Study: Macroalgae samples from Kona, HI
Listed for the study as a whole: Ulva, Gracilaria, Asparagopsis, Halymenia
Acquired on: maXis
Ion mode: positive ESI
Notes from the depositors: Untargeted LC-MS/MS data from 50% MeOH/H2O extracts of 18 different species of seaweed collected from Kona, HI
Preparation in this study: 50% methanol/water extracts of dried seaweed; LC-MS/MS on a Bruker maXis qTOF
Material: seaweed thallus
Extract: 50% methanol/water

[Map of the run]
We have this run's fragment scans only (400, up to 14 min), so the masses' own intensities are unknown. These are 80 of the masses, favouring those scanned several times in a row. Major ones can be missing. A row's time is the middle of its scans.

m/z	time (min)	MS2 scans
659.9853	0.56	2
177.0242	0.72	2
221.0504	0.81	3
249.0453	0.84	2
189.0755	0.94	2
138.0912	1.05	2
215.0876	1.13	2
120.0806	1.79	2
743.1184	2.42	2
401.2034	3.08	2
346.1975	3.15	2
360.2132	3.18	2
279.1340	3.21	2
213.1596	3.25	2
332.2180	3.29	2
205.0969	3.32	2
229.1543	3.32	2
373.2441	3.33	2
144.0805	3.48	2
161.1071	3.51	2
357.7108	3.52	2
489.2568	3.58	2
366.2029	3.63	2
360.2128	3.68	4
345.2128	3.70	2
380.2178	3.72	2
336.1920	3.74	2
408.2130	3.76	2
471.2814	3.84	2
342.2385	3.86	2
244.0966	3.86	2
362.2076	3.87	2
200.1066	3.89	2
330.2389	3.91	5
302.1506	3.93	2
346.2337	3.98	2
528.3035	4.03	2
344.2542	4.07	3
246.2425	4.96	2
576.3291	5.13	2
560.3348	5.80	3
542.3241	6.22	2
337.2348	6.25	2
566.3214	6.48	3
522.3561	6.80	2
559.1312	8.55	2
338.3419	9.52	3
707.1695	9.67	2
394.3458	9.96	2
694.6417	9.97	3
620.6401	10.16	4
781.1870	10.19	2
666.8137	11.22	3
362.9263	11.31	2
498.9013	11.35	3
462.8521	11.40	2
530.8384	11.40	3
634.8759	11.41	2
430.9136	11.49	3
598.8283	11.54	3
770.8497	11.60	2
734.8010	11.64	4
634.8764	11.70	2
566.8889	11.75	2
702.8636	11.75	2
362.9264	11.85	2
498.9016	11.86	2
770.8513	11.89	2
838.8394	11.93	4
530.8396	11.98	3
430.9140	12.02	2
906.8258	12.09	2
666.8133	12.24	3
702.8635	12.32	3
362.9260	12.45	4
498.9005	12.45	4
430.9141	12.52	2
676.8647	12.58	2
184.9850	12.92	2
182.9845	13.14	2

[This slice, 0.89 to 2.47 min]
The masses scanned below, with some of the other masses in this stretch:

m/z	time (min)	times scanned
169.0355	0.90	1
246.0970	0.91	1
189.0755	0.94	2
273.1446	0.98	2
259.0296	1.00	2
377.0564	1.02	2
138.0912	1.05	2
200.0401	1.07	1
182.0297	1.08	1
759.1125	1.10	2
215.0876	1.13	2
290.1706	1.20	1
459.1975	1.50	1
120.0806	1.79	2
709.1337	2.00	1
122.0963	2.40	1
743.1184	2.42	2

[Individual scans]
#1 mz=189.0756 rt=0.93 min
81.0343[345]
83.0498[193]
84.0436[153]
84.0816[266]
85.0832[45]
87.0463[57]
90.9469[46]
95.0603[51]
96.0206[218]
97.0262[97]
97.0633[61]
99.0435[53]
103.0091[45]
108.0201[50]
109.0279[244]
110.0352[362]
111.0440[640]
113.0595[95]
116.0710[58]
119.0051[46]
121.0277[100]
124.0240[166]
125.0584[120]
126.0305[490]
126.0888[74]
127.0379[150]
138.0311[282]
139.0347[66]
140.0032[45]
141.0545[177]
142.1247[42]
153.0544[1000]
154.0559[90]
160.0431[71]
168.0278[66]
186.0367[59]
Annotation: Mass differences fit 2 H2O to 153.0544, CH2O2 + H2O to 125.0584. Low-mass fragments fit 141.0545 C7H9O3+, 116.0710 C5H10NO2+, 113.0595 C6H9O2+, 111.0440 C6H7O2+, 95.0603 C5H7N2+. No formula scored well. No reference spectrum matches.

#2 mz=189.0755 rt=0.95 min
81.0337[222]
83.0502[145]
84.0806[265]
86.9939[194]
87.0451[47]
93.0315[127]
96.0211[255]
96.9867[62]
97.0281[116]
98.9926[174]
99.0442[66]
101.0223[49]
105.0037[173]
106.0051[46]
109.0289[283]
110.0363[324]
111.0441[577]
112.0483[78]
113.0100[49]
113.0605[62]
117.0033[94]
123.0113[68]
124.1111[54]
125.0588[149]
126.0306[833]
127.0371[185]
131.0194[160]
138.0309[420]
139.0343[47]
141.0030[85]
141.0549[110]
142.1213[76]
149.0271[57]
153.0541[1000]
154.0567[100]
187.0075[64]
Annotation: Mass differences fit 2 H2O to 153.0541, CH2O2 + H2O to 125.0588. Low-mass fragments fit 141.0549 C7H9O3+, 111.0441 C6H7O2+, 99.0442 C5H7O2+, 97.0281 C5H5O2+, 84.0806 C5H10N+, 81.0337 C5H5O+. No formula scored well. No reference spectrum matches.

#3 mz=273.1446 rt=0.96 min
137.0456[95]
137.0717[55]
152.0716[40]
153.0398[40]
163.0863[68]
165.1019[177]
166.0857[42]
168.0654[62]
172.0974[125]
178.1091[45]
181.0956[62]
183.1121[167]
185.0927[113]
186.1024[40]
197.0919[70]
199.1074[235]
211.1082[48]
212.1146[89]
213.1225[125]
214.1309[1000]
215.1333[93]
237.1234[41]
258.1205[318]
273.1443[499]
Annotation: [M+H]+ of C12H20N2O5; best candidate, uncertain: CCNC1=C(OC)C(=NCC(=O)O)CC(O)(CO)C1. Class: Carboxylic acids and derivatives.
Peak formulas, by exact mass: 137.0717 C7H9N2O+; 163.0863 C9H11N2O+; 165.1019 C9H13N2O+; 166.0857 C9H12NO2+; 168.0654 C8H10NO3+; 172.0974 C8H14NO3+; 183.1121 C9H15N2O2+ (C3H6O3 lost); 185.0927 C8H13N2O3+ (C4H8O2 lost); 197.0919 C9H13N2O3+ (C3H8O2 lost); 199.1074 C9H15N2O3+ (C3H6O2 lost); 211.1082 C10H15N2O3+ (C2H6O2 lost); 213.1225 C10H17N2O3+ (C2H4O2 lost); 237.1234 C12H17N2O3+ (2 H2O lost); 258.1205 C11H18N2O5+•; 273.1443 C12H21N2O5+ (precursor)
Ranked candidates for C12H20N2O5 [M+H]+: CCNC1=C(OC)C(=NCC(=O)O)CC(O)(CO)C1, p=0.55; something else, p=0.45

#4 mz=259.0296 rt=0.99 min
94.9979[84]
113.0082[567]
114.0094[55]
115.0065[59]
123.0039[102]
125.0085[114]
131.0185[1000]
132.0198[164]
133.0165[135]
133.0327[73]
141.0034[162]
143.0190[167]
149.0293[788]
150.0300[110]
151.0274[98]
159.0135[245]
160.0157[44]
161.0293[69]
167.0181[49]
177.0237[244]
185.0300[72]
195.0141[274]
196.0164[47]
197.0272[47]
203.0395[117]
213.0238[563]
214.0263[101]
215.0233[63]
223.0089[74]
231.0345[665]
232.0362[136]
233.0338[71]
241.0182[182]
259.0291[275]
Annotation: Mass differences fit H2O to 241.0182, CO to 231.0345, CH2O2 to 213.0238, CH2O2 + H2O to 195.0141. No formula scored well. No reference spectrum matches.

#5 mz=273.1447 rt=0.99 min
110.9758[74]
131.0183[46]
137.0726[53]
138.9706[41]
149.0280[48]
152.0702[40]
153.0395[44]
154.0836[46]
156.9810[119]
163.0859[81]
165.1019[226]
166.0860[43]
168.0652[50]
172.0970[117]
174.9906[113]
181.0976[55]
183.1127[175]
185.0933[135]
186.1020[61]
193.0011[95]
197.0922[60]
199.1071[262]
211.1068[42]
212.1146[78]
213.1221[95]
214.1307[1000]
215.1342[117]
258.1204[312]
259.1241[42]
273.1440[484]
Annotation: [M+H]+ of C12H20N2O5; best candidate, uncertain: CCNC1=C(OC)C(=NCC(=O)O)CC(O)(CO)C1.
Peak formulas, by exact mass: 152.0702 C8H10NO2+; 163.0859 C9H11N2O+; 165.1019 C9H13N2O+; 166.0860 C9H12NO2+; 168.0652 C8H10NO3+; 172.0970 C8H14NO3+; 181.0976 C9H13N2O2+ (C3H8O3 lost); 183.1127 C9H15N2O2+ (C3H6O3 lost); 197.0922 C9H13N2O3+ (C3H8O2 lost); 199.1071 C9H15N2O3+ (C3H6O2 lost); 211.1068 C10H15N2O3+ (C2H6O2 lost); 258.1204 C11H18N2O5+•; 273.1440 C12H21N2O5+ (precursor)
Ranked candidates for C12H20N2O5 [M+H]+: CCNC1=C(OC)C(=NCC(=O)O)CC(O)(CO)C1, p=0.54; something else, p=0.46

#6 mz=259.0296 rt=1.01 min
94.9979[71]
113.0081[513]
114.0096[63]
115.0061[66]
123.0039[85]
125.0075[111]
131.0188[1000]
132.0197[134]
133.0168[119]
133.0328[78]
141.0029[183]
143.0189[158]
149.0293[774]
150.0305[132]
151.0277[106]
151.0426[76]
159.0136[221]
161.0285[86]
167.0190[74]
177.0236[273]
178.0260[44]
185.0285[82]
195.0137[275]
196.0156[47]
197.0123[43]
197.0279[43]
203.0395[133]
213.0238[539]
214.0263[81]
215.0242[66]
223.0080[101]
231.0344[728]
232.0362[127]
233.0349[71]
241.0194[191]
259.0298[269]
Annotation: Mass differences fit H2O to 241.0194, CO to 231.0344, CH2O2 to 213.0238, CH2O2 + H2O to 195.0137. No formula scored well. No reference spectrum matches.

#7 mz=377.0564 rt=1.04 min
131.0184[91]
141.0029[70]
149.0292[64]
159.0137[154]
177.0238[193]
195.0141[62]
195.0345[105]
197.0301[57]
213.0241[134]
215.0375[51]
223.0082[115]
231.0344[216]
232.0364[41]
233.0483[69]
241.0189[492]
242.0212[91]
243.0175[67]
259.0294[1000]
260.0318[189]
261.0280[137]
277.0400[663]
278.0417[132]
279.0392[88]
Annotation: Best formula C18H11F3N2O2S as [M+H]+; not identified further.
Peak formulas, by exact mass: 159.0137 C9H5NS+•; 177.0238 C9H7NOS+•; 213.0241 C12H7NOS+•; 261.0280 C13H7F2N2S+

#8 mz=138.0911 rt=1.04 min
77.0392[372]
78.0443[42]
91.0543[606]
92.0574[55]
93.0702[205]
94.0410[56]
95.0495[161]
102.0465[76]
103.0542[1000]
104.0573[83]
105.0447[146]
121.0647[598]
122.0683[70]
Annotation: Putatively Tyramine (C8H11NO, [M+H]+): NCCc1ccc(O)cc1.
Peak formulas, by exact mass: 77.0392 C6H5+ phenyl; 91.0543 C7H7+ benzyl/tropylium; 93.0702 C7H9+ (CH3NO lost); 95.0495 C6H7O+ (C2H5N lost); 103.0542 C8H7+ (H2O + NH3 lost); 121.0647 C8H9O+ (NH3 lost)

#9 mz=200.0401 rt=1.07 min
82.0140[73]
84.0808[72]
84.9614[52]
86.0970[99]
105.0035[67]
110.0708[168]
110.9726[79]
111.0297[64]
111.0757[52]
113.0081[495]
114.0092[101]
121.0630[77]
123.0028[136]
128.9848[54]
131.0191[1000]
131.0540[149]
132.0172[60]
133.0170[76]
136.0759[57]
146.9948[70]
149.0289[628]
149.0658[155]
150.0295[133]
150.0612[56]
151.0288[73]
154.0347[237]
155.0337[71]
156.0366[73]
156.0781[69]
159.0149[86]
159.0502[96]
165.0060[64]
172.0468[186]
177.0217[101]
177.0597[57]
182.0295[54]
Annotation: Mass differences fit CH2O2 to 154.0347. No formula scored well. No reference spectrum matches.

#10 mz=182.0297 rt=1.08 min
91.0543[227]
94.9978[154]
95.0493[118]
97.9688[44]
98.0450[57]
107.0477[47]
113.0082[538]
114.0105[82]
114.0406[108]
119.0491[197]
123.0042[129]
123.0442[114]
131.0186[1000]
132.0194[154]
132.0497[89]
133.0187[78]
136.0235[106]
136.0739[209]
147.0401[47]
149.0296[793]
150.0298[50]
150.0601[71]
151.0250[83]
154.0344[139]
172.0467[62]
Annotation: Mass differences fit CO to 154.0344, CH2O2 to 136.0235. No formula scored well. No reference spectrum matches.

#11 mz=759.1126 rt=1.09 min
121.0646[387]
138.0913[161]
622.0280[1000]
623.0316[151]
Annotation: Low-mass fragments fit 138.0913 C8H12NO+, 121.0646 C8H9O+. No formula scored well. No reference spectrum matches.

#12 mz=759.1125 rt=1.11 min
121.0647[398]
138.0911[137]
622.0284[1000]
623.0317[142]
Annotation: Low-mass fragments fit 138.0911 C8H12NO+, 121.0647 C8H9O+. No formula scored well. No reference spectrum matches.

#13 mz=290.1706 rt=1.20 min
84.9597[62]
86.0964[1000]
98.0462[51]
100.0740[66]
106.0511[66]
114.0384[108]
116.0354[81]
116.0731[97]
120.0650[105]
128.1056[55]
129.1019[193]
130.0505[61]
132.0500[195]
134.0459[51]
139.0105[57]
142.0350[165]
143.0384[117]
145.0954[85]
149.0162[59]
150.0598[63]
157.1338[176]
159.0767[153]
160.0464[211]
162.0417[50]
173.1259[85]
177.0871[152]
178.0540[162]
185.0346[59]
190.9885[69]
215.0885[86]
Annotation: Tentative composition C12H24N3O5+.
Peak formulas, by exact mass: 86.0964 C5H12N+; 120.0650 C4H10NO3+; 129.1019 C6H13N2O+; 130.0505 C5H8NO3+; 157.1338 C8H17N2O+; 159.0767 C6H11N2O3+; 177.0871 C6H13N2O4+
Ranked candidates for C12H23N3O5 [M+H]+: Leu-Ala-Ser, CC(C)CC(N)C(=O)NC(C)C(=O)NC(CO)C(=O)O, p=0.15; Ile-Ala-Ser, CCC(C)C(N)C(=O)NC(C)C(=O)NC(CO)C(=O)O, p=0.12; Leu-Ser-Ala, CC(C)CC(N)C(=O)NC(CO)C(=O)NC(C)C(=O)O, p=0.05; Ile-Ser-Ala, CCC(C)C(N)C(=O)NC(CO)C(=O)NC(C)C(=O)O, p=0.04; something else, p=0.64

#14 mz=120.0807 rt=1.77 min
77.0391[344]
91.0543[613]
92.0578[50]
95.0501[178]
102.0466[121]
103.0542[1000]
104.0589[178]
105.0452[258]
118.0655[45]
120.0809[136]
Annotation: The ion is C8H10N+.
Peak formulas, by exact mass: 77.0391 C6H5+ (C2H5N lost); 91.0543 C7H7+ (CH3N lost); 102.0466 C8H6+•; 103.0542 C8H7+ (NH3 lost); 120.0809 C8H10N+ (precursor)

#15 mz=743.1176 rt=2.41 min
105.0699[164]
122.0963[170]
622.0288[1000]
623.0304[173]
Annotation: Low-mass fragments fit 122.0963 C8H12N+, 105.0699 C8H9+. No formula scored well. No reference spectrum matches.

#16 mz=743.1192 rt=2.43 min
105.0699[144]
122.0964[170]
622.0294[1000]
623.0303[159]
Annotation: Low-mass fragments fit 122.0964 C8H12N+, 105.0699 C8H9+. Tentative formulas, best first: C32H27N2O19+ 0.17. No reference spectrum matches.

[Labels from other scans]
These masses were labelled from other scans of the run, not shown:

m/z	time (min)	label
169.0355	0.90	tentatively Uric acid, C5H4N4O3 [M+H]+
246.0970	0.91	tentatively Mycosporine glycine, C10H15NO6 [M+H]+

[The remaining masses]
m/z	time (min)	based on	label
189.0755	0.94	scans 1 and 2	unassigned
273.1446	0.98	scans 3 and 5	tentatively CCNC1=C(OC)C(=NCC(=O)O)CC(O)(CO)C1, C12H20N2O5 [M+H]+
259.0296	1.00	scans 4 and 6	unassigned
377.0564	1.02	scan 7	probably C18H11F3N2O2S [M+H]+
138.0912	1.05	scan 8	putatively Tyramine, C8H11NO [M+H]+
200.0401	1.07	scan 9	unassigned
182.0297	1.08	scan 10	unassigned
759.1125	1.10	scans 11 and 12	unassigned
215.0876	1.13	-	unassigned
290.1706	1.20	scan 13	tentatively C12H24N3O5+
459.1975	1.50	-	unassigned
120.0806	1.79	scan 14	C8H10N+
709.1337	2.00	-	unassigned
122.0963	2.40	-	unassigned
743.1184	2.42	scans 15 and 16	unassigned